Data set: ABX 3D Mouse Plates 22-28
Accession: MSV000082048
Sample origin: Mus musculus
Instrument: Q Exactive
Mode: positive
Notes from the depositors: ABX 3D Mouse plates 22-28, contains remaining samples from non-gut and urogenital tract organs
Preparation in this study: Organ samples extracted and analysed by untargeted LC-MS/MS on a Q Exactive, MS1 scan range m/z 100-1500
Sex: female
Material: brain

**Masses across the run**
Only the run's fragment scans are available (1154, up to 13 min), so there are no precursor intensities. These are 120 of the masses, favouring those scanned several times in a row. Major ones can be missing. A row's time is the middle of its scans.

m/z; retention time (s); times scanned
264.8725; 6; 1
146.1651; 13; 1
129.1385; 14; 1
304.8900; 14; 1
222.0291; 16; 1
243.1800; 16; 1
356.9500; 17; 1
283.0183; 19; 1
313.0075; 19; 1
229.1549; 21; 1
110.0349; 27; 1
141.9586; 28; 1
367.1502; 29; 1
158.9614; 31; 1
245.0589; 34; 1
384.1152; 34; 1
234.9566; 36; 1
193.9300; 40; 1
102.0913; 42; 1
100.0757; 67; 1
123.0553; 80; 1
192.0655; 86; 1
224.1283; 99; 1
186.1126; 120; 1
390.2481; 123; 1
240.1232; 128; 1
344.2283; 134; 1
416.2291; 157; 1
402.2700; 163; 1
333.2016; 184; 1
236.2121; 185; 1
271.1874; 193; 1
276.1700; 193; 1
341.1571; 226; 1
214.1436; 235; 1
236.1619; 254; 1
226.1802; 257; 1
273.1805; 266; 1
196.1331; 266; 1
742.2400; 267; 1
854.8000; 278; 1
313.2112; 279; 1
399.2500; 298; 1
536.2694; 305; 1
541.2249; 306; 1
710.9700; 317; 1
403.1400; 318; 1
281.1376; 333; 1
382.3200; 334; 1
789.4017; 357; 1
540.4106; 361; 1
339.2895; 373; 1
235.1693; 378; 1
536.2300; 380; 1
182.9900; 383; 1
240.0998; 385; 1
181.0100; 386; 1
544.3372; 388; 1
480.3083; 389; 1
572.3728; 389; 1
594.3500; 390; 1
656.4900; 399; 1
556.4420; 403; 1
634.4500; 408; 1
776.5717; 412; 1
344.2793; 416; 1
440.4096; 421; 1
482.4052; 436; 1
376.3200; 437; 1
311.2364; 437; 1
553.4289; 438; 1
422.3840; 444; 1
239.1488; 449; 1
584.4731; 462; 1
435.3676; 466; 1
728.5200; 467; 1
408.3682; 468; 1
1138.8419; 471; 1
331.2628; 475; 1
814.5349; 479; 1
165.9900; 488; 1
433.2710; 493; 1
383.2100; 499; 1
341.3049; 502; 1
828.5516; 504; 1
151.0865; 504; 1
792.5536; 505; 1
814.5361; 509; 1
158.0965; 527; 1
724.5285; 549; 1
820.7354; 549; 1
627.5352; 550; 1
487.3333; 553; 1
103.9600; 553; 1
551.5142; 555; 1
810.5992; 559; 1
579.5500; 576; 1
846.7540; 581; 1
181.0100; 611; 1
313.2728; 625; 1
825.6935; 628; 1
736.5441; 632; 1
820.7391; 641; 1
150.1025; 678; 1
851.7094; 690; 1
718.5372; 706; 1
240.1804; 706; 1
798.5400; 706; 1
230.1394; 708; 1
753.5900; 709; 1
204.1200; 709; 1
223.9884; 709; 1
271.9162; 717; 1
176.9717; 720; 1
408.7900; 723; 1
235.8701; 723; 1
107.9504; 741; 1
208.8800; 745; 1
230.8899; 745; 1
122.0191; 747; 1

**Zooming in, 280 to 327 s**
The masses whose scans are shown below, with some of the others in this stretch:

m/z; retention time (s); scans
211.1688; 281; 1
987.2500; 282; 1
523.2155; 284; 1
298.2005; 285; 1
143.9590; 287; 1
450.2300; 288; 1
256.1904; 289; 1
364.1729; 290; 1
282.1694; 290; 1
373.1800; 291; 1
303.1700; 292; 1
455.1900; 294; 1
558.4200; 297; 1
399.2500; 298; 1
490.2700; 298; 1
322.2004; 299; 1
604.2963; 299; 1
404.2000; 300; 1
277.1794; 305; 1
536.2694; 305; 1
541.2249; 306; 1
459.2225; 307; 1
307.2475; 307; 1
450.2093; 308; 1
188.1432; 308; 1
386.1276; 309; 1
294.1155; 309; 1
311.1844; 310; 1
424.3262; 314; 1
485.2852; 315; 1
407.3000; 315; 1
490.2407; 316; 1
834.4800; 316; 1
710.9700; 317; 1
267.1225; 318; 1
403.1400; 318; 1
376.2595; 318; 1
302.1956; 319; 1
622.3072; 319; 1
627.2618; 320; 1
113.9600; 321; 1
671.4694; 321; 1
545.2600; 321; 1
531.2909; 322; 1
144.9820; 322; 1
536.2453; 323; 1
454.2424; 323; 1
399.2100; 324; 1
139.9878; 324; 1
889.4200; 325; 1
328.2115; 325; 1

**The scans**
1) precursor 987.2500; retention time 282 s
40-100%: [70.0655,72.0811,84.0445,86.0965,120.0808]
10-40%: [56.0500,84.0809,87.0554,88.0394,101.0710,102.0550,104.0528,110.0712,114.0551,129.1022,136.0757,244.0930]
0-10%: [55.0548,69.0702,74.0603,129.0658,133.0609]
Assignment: By mass alone: 136.0757 C8H10NO+, 129.1022 C6H13N2O+, 129.0658 C5H9N2O2+, 120.0808 C8H10N+, 114.0551 C5H8NO2+, 110.0712 C5H8N3+, 102.0550 C4H8NO2+, 101.0710 C4H9N2O+, 88.0394 C3H6NO2+, 87.0554 C3H7N2O+, 86.0965 C5H12N+, 84.0809 C5H10N+, 84.0445 C4H6NO+, 74.0603 C3H8NO+, 72.0811 C4H10N+, 70.0655 C4H8N+, 69.0702 C5H9+, 56.0500 C3H6N+, 55.0548 C4H7+. Possible markers: 136.0757 (tyrosine immonium), 120.0808 (phenylalanine immonium), 86.0965 (leucine or isoleucine immonium).

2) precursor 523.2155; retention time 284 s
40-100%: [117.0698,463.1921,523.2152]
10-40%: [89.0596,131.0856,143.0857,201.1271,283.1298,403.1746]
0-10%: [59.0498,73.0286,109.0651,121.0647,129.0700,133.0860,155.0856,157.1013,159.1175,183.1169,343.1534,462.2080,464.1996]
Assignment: Likely formula C24H36O11 ([M+Na]+, ion C24H36NaO11+).
Peak formulas, by exact mass: 59.0498 C3H7O+ | 73.0286 C3H5O2+ | 89.0596 C4H9O2+ | 109.0651 C7H9O+ | 117.0698 C9H9+ | 121.0647 C8H9O+ | 129.0700 C10H9+ | 131.0856 C10H11+ | 133.0860 C6H13O3+ | 143.0857 C11H11+ | 155.0856 C12H11+ | 157.1013 C12H13+ | 159.1175 C12H15+ | 183.1169 C14H15+ | 201.1271 C14H17O+ | 283.1298 C16H20NaO3+ | 463.1921 C22H32NaO9+ (C2H4O2 lost) | 523.2152 C24H36NaO11+ (precursor)

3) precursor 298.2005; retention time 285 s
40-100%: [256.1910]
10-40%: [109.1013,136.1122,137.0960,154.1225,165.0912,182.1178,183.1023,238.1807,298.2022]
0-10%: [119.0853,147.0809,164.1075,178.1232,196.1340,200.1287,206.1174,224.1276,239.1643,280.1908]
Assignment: Ion formula probably C16H28NO4+.
Peak formulas, by exact mass: 109.1013 C8H13+ (C8H15NO4 lost) | 119.0853 C9H11+ (C7H17NO4 lost) | 136.1122 C9H14N+ (C7H14O4 lost) | 137.0960 C9H13O+ (C7H15NO3 lost) | 147.0809 C10H11O+ | 154.1225 C9H16NO+ (C7H12O3 lost) | 164.1075 C10H14NO+ (C6H14O3 lost) | 165.0912 C10H13O2+ (C6H15NO2 lost) | 178.1232 C11H16NO+ (C5H12O3 lost) | 182.1178 C10H16NO2+ (C6H12O2 lost) | 183.1023 C10H15O3+ (C6H13NO lost) | 224.1276 C12H18NO3+ (C4H10O lost) | 238.1807 C14H24NO2+ (C2H4O2 lost) | 239.1643 C14H23O3+ (C2H5NO lost) | 256.1910 C14H26NO3+ (C2H2O lost) | 280.1908 C16H26NO3+ (H2O lost) | 298.2022 C16H28NO4+ (precursor)

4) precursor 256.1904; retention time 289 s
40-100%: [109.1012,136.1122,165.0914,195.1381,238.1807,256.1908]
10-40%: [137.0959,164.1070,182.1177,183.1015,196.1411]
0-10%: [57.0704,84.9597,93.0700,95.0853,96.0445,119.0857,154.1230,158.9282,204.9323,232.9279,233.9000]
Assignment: Ion formula C14H26NO3+; adduct and structure open.
Peak formulas, by exact mass: 57.0704 C4H9+ (C10H17NO3 lost) | 93.0700 C7H9+ (C7H17NO3 lost) | 95.0853 C7H11+ (C7H15NO3 lost) | 96.0445 C5H6NO+ (C9H20O2 lost) | 109.1012 C8H13+ (C6H13NO3 lost) | 119.0857 C9H11+ | 136.1122 C9H14N+ (C5H12O3 lost) | 137.0959 C9H13O+ (C5H13NO2 lost) | 154.1230 C9H16NO+ (C5H10O2 lost) | 182.1177 C10H16NO2+ (C4H10O lost) | 183.1015 C10H15O3+ (C4H11N lost) | 195.1381 C12H19O2+ (C2H7NO lost) | 238.1807 C14H24NO2+ (H2O lost) | 256.1908 C14H26NO3+ (precursor)

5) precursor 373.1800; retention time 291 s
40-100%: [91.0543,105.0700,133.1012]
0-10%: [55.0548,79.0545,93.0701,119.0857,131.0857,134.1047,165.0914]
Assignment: Level 4: C25H25O3+.
Peak formulas, by exact mass: 55.0548 C4H7+ | 91.0543 C7H7+ | 105.0700 C8H9+ | 119.0857 C9H11+ | 131.0857 C10H11+ | 133.1012 C10H13+

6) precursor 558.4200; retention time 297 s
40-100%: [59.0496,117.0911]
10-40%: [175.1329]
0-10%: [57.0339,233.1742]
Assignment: [M+NH4]+ of C27H56O10: PPG (9), CC(O)COC(C)COC(C)COC(C)COC(C)COC(C)COC(C)COC(C)COC(C)CO.
Peak formulas, by exact mass: 57.0339 C3H5O+ | 59.0496 C3H7O+ | 117.0911 C6H13O2+ | 175.1329 C9H19O3+
Candidates for C27H56O10 [M+NH4]+, with the chance of each: 0.97 PPG (9), CC(O)COC(C)COC(C)COC(C)COC(C)COC(C)COC(C)COC(C)COC(C)CO | 0.03 other

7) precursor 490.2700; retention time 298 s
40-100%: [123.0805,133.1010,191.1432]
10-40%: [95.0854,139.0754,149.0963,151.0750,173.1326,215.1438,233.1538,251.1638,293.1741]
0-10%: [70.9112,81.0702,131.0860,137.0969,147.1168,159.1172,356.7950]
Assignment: By mass alone: 173.1326 C13H17+, 159.1172 C12H15+, 149.0963 C10H13O+, 147.1168 C11H15+, 133.1010 C10H13+, 131.0860 C10H11+, 123.0805 C8H11O+, 95.0854 C7H11+, 81.0702 C6H9+. Ranked ion formulas (unconfirmed): C29H36N3O4+ 0.47; C20H46NO8P2+ 0.32.

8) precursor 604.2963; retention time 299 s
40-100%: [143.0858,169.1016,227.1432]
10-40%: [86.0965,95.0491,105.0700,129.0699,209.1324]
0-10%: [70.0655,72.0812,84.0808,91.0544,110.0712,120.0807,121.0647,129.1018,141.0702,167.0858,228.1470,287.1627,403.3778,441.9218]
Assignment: Likely formula C28H42O13 ([M+NH4]+, ion C28H46NO13+).
Peak formulas, by exact mass: 91.0544 C7H7+ | 95.0491 C6H7O+ | 105.0700 C8H9+ | 121.0647 C8H9O+ | 129.0699 C10H9+ | 141.0702 C11H9+ | 143.0858 C11H11+ | 167.0858 C13H11+ | 169.1016 C13H13+ | 209.1324 C16H17+ | 227.1432 C16H19O+

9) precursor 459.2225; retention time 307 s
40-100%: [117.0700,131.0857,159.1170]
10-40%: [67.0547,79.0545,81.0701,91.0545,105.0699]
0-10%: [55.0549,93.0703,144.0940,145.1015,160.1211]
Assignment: Ion formula probably C22H35O10+.
Peak formulas, by exact mass: 55.0549 C4H7+ | 67.0547 C5H7+ | 79.0545 C6H7+ | 81.0701 C6H9+ | 91.0545 C7H7+ | 93.0703 C7H9+ | 105.0699 C8H9+ | 117.0700 C9H9+ | 131.0857 C10H11+ | 145.1015 C11H13+ | 159.1170 C12H15+

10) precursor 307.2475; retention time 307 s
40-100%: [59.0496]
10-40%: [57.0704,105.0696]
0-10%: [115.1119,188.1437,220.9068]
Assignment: Likely formula C16H34O5 ([M+H]+, ion C16H35O5+).
Peak formulas, by exact mass: 57.0704 C4H9+ | 59.0496 C3H7O+ | 105.0696 C8H9+ | 115.1119 C7H15O+ (C9H20O4 lost)

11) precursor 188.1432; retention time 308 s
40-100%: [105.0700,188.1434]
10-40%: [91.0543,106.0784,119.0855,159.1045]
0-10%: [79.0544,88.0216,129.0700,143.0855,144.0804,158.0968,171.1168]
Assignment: Ion formula C13H18N+; adduct and structure open. Likely class: Benzene and substituted derivatives.
Peak formulas, by exact mass: 79.0544 C6H7+ (C7H11N lost) | 91.0543 C7H7+ (C6H11N lost) | 105.0700 C8H9+ (C5H9N lost) | 106.0784 C8H10+• | 119.0855 C9H11+ (C4H7N lost) | 129.0700 C10H9+ (C3H9N lost) | 143.0855 C11H11+ (C2H7N lost) | 144.0804 C10H10N+ (C3H8 lost) | 158.0968 C11H12N+ (C2H6 lost) | 159.1045 C11H13N+• | 171.1168 C13H15+ (NH3 lost) | 188.1434 C13H18N+ (precursor)

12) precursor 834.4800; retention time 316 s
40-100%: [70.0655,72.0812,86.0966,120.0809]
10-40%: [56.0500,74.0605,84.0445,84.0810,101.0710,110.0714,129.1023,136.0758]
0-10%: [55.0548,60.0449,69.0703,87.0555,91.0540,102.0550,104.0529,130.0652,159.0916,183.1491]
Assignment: By mass alone: 136.0758 C8H10NO+, 129.1023 C6H13N2O+, 120.0809 C8H10N+, 110.0714 C5H8N3+, 102.0550 C4H8NO2+, 101.0710 C4H9N2O+, 86.0966 C5H12N+, 84.0810 C5H10N+, 84.0445 C4H6NO+, 74.0605 C3H8NO+, 72.0812 C4H10N+, 70.0655 C4H8N+, 56.0500 C3H6N+, 55.0548 C4H7+. Possible markers: 136.0758 (tyrosine immonium), 120.0809 (phenylalanine immonium), 110.0714 (histidine immonium).

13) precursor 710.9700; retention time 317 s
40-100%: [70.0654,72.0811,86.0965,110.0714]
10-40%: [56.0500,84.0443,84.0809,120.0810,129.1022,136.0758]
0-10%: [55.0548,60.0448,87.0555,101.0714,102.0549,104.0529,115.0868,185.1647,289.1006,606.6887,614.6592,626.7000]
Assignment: By mass alone: 136.0758 C8H10NO+, 129.1022 C6H13N2O+, 120.0810 C8H10N+, 110.0714 C5H8N3+, 102.0549 C4H8NO2+, 87.0555 C3H7N2O+, 86.0965 C5H12N+, 84.0809 C5H10N+, 84.0443 C4H6NO+, 72.0811 C4H10N+, 70.0654 C4H8N+, 60.0448 C2H6NO+, 56.0500 C3H6N+, 55.0548 C4H7+. Possible markers: 136.0758 (tyrosine immonium), 120.0810 (phenylalanine immonium), 110.0714 (histidine immonium).

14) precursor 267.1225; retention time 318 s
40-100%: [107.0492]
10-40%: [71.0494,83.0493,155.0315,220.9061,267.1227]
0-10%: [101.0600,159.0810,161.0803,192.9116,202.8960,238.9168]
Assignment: Ion formula C14H19O5+; adduct and structure open.
Peak formulas, by exact mass: 71.0494 C4H7O+ (C10H12O4 lost) | 83.0493 C5H7O+ (C9H12O4 lost) | 101.0600 C5H9O2+ (C9H10O3 lost) | 107.0492 C7H7O+ (C7H12O4 lost) | 159.0810 C11H11O+ (C3H8O4 lost) | 267.1227 C14H19O5+ (precursor)

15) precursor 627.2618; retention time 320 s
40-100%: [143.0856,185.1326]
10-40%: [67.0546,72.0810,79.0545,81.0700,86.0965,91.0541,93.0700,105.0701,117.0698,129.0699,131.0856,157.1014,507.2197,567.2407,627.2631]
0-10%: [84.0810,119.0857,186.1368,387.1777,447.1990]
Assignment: Losses from the precursor: C2H4O2 to 567.2407. By mass alone: 157.1014 C12H13+, 143.0856 C11H11+, 131.0856 C10H11+, 129.0699 C10H9+, 119.0857 C9H11+, 117.0698 C9H9+, 105.0701 C8H9+, 93.0700 C7H9+, 91.0541 C7H7+, 86.0965 C5H12N+, 84.0810 C5H10N+, 81.0700 C6H9+, 79.0545 C6H7+, 72.0810 C4H10N+, 67.0546 C5H7+. Possible markers: 91.0541 (benzyl or tropylium). Ranked ion formulas (unconfirmed): C25H43N2O16+ 0.30.

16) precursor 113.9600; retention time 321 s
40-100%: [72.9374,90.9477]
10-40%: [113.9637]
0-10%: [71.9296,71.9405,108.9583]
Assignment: Reads as inorganic or metal-containing ion.

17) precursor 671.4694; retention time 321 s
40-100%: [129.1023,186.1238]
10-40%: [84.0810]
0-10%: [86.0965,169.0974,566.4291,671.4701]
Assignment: Likely formula C33H62N6O8 ([M+H]+, ion C33H63N6O8+).
Peak formulas, by exact mass: 84.0810 C5H10N+ | 86.0965 C5H12N+ | 129.1023 C6H13N2O+ | 169.0974 C8H13N2O2+ | 186.1238 C8H16N3O2+ | 671.4701 C33H63N6O8+ (precursor)

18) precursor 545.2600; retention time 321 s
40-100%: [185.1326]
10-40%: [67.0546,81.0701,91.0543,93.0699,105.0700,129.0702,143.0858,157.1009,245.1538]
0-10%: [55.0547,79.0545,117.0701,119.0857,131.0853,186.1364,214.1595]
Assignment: Ranked ion formulas (unconfirmed): C26H41O12+ 0.72; C27H37N4O8+ 0.21. Assuming C26H41O12+: assigned ions: 245.1538 C16H21O2+, 185.1326 C14H17+, 157.1009 C12H13+, 143.0858 C11H11+, 131.0853 C10H11+, 129.0702 C10H9+, 119.0857 C9H11+, 117.0701 C9H9+, 105.0700 C8H9+, 93.0699 C7H9+, 91.0543 C7H7+, 81.0701 C6H9+, 79.0545 C6H7+, 67.0546 C5H7+.

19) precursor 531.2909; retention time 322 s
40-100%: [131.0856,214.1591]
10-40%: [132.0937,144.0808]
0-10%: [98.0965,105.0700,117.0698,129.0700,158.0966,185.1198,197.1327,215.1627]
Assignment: Ranked ion formulas (unconfirmed): C25H43N2O10+ 0.52. Assuming C25H43N2O10+: assigned ions: 214.1591 C15H20N+, 158.0966 C11H12N+, 144.0808 C10H10N+, 131.0856 C10H11+, 129.0700 C10H9+, 117.0698 C9H9+, 105.0700 C8H9+, 98.0965 C6H12N+.

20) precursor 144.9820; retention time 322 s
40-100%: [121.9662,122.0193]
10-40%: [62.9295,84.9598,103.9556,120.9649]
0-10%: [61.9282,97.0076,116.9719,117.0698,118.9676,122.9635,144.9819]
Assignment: Reads as inorganic or metal-containing ion.

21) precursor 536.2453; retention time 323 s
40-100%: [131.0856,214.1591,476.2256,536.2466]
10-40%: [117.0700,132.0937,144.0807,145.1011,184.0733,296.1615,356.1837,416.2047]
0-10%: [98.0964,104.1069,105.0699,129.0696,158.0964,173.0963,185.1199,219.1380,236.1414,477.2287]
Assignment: Losses from the precursor: C2H4O2 to 476.2256, C6H12O6 to 356.1837. By mass alone: 158.0964 C11H12N+, 145.1011 C11H13+, 144.0807 C10H10N+, 131.0856 C10H11+, 129.0696 C10H9+, 117.0700 C9H9+, 105.0699 C8H9+, 104.1069 C5H14NO+, 98.0964 C6H12N+. Ranked ion formulas (unconfirmed): C22H38N3O12+ 0.09.

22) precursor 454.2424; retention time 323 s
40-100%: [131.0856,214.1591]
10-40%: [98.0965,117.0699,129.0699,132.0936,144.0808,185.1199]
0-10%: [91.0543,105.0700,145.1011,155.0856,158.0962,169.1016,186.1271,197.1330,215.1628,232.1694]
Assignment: By mass alone: 158.0962 C11H12N+, 144.0808 C10H10N+, 131.0856 C10H11+, 129.0699 C10H9+, 117.0699 C9H9+, 105.0700 C8H9+, 98.0965 C6H12N+. Ranked ion formulas (unconfirmed): C23H36NO8+ 0.46.

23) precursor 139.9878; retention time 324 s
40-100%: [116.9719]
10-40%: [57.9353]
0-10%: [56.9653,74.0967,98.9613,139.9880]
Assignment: Reads as inorganic or metal-containing ion. This scan alone may not settle the call.

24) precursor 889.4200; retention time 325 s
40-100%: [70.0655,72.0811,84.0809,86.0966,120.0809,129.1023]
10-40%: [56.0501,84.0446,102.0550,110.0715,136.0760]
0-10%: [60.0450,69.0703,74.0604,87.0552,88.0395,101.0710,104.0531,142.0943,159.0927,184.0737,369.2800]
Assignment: By mass alone: 136.0760 C8H10NO+, 129.1023 C6H13N2O+, 120.0809 C8H10N+, 110.0715 C5H8N3+, 102.0550 C4H8NO2+, 101.0710 C4H9N2O+, 88.0395 C3H6NO2+, 87.0552 C3H7N2O+, 86.0966 C5H12N+, 84.0809 C5H10N+, 84.0446 C4H6NO+, 74.0604 C3H8NO+, 72.0811 C4H10N+, 70.0655 C4H8N+, 56.0501 C3H6N+. Possible markers: 136.0760 (tyrosine immonium), 120.0809 (phenylalanine immonium), 110.0715 (histidine immonium).

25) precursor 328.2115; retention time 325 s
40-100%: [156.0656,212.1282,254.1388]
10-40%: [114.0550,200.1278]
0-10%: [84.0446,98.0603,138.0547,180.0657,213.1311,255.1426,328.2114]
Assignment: Ion formula probably C17H30NO5+.
Peak formulas, by exact mass: 84.0446 C4H6NO+ | 98.0603 C5H8NO+ | 114.0550 C5H8NO2+ | 138.0547 C7H8NO2+ (C10H22O3 lost) | 156.0656 C7H10NO3+ (C10H20O2 lost) | 180.0657 C9H10NO3+ | 200.1278 C10H18NO3+ (C7H12O2 lost) | 212.1282 C11H18NO3+ (C6H12O2 lost) | 254.1388 C13H20NO4+ (C4H10O lost) | 328.2114 C17H30NO5+ (precursor)

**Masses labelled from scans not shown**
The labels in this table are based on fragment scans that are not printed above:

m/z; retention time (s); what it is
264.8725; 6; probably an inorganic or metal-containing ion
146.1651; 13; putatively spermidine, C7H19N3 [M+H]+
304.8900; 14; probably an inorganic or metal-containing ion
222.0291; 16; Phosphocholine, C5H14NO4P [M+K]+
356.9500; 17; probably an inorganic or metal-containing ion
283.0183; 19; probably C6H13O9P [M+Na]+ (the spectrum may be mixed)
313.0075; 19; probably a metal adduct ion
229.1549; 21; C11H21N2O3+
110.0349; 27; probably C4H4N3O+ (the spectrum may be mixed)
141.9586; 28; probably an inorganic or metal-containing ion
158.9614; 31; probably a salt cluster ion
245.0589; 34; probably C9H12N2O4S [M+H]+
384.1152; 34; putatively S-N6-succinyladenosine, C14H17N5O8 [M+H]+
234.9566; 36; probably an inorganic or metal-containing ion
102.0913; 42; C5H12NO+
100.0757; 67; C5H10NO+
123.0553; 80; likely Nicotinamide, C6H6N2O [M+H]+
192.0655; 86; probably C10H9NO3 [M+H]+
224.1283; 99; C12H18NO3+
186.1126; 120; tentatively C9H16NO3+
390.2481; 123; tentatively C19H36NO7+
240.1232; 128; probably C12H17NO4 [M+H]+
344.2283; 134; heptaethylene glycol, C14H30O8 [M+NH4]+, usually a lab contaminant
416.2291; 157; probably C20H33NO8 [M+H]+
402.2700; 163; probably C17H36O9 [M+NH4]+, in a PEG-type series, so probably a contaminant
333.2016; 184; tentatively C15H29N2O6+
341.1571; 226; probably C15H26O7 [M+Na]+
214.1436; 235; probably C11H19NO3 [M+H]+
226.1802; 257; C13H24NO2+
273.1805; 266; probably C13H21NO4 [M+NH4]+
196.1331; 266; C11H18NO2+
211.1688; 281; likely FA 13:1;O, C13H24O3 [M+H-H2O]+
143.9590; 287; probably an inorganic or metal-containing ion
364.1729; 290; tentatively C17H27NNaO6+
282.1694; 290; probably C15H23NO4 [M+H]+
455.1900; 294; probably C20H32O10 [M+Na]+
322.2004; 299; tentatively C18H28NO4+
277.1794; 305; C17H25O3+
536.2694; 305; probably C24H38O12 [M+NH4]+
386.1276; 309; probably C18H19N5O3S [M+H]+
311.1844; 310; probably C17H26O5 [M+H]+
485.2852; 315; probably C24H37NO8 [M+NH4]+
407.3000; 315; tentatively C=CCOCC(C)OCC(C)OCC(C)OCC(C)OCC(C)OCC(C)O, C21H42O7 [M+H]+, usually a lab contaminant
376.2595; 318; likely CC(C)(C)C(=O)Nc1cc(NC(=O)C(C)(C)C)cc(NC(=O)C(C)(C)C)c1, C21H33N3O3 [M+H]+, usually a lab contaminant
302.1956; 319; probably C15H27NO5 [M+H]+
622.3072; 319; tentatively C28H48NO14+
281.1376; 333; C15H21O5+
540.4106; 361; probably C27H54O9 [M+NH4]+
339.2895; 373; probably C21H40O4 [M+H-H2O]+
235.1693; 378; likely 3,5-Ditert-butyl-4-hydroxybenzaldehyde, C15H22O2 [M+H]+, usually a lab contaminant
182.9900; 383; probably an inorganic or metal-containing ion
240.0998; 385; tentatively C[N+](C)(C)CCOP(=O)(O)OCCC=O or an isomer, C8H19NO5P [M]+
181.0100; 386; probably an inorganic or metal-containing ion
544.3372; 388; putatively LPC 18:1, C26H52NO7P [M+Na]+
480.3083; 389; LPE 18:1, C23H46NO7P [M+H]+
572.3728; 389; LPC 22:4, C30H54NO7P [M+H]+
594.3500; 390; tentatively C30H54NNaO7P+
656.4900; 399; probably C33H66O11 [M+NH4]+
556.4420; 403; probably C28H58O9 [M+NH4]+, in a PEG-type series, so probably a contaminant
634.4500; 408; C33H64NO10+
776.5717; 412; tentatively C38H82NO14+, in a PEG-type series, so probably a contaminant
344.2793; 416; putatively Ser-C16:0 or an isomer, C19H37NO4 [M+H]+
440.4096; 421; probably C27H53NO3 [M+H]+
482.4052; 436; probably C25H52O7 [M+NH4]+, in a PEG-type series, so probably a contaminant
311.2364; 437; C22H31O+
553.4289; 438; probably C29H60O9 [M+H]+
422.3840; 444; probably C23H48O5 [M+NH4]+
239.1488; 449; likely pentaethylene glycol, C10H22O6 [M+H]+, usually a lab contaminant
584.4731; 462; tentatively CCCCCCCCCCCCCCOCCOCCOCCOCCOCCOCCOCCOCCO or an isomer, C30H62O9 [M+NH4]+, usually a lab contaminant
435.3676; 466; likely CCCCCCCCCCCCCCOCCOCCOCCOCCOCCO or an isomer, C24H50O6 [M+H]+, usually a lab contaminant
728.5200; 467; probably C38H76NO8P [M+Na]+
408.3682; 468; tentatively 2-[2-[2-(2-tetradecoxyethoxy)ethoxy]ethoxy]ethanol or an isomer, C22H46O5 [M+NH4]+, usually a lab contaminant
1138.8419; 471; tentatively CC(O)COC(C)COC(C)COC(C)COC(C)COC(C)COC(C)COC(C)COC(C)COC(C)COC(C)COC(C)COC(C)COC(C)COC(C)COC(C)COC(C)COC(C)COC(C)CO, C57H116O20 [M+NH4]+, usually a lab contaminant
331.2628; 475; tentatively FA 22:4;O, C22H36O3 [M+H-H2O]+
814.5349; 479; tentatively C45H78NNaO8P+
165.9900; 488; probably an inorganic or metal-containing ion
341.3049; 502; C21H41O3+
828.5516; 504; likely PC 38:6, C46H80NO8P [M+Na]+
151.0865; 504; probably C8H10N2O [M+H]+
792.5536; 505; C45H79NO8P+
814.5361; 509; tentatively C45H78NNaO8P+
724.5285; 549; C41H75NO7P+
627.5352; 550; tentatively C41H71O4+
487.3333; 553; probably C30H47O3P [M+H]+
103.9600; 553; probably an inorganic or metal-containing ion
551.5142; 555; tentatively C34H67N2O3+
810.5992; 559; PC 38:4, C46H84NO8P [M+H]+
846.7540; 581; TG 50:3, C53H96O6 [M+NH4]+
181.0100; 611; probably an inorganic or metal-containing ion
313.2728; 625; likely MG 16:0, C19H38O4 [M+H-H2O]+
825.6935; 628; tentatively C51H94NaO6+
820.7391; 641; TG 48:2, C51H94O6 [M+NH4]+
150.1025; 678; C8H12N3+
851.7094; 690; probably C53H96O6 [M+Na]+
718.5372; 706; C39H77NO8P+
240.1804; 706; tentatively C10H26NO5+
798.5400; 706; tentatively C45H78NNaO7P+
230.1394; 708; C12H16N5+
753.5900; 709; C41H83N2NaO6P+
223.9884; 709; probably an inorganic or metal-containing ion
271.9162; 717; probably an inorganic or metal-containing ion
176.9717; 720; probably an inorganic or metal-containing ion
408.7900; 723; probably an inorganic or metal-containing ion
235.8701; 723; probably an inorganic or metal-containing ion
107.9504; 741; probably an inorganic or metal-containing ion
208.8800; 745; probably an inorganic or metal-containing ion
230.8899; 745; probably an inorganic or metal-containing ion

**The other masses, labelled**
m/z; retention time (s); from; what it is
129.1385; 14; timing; probably [M+H-NH3]+ of the molecule that gives 146.1651 (putatively spermidine)
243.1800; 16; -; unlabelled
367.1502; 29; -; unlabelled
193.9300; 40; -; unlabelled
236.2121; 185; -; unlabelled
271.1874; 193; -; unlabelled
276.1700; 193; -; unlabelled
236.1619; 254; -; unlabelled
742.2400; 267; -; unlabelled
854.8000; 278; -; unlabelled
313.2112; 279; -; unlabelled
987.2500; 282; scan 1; unlabelled
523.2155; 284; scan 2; probably C24H36O11 [M+Na]+
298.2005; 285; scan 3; tentatively C16H28NO4+
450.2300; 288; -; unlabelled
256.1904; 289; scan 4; C14H26NO3+
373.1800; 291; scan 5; C25H25O3+
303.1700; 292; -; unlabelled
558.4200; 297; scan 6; PPG (9), C27H56O10 [M+NH4]+, usually a lab contaminant
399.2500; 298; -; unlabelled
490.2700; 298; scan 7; unlabelled
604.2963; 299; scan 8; probably C28H42O13 [M+NH4]+
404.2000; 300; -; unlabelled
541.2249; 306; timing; probably [M+Na]+ of the molecule that gives 536.2694 (C24H38O12)
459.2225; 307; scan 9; tentatively C22H35O10+
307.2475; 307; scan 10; probably C16H34O5 [M+H]+
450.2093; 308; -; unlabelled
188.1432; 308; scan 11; C13H18N+
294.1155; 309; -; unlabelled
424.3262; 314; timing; probably [M+NH4]+ of the molecule that gives 407.3000 (tentatively C=CCOCC(C)OCC(C)OCC(C)OCC(C)OCC(C)OCC(C)O), usually a lab contaminant
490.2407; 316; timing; probably [M+Na]+ of the molecule that gives 485.2852 (C24H37NO8)
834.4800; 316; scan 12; unlabelled
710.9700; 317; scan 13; unlabelled
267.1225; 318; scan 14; C14H19O5+
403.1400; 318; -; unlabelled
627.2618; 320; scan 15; unlabelled
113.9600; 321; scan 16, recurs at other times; probably an inorganic or metal-containing ion (perhaps background, or a peak's tail)
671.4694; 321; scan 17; probably C33H62N6O8 [M+H]+
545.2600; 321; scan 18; unlabelled
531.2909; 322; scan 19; unlabelled
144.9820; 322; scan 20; probably an inorganic or metal-containing ion
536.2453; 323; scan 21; unlabelled
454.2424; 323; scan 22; unlabelled
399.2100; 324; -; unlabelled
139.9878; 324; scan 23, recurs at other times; probably an inorganic or metal-containing ion (perhaps background, or a peak's tail)
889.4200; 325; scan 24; unlabelled
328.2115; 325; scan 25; tentatively C17H30NO5+
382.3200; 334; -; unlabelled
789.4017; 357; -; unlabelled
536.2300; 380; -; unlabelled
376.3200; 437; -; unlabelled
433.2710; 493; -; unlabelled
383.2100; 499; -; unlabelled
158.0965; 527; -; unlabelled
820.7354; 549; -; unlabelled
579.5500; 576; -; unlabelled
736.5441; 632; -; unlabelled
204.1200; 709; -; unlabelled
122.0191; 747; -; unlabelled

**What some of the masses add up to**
- At 13 s, 2 masses probably come from one molecule, putatively spermidine (C7H19N3): 146.1651 [M+H]+ and 129.1385 [M+H-NH3]+.
- At 305 s, 2 masses probably come from one molecule, C24H38O12: 536.2694 [M+NH4]+ and 541.2249 [M+Na]+.
- At 315 s, 2 masses probably come from one molecule, C24H37NO8: 485.2852 [M+NH4]+ and 490.2407 [M+Na]+.
- At 315 s, 2 masses probably come from one molecule, tentatively C=CCOCC(C)OCC(C)OCC(C)OCC(C)OCC(C)OCC(C)O (C21H42O7), usually a lab contaminant: 407.3000 [M+H]+ and 424.3262 [M+NH4]+.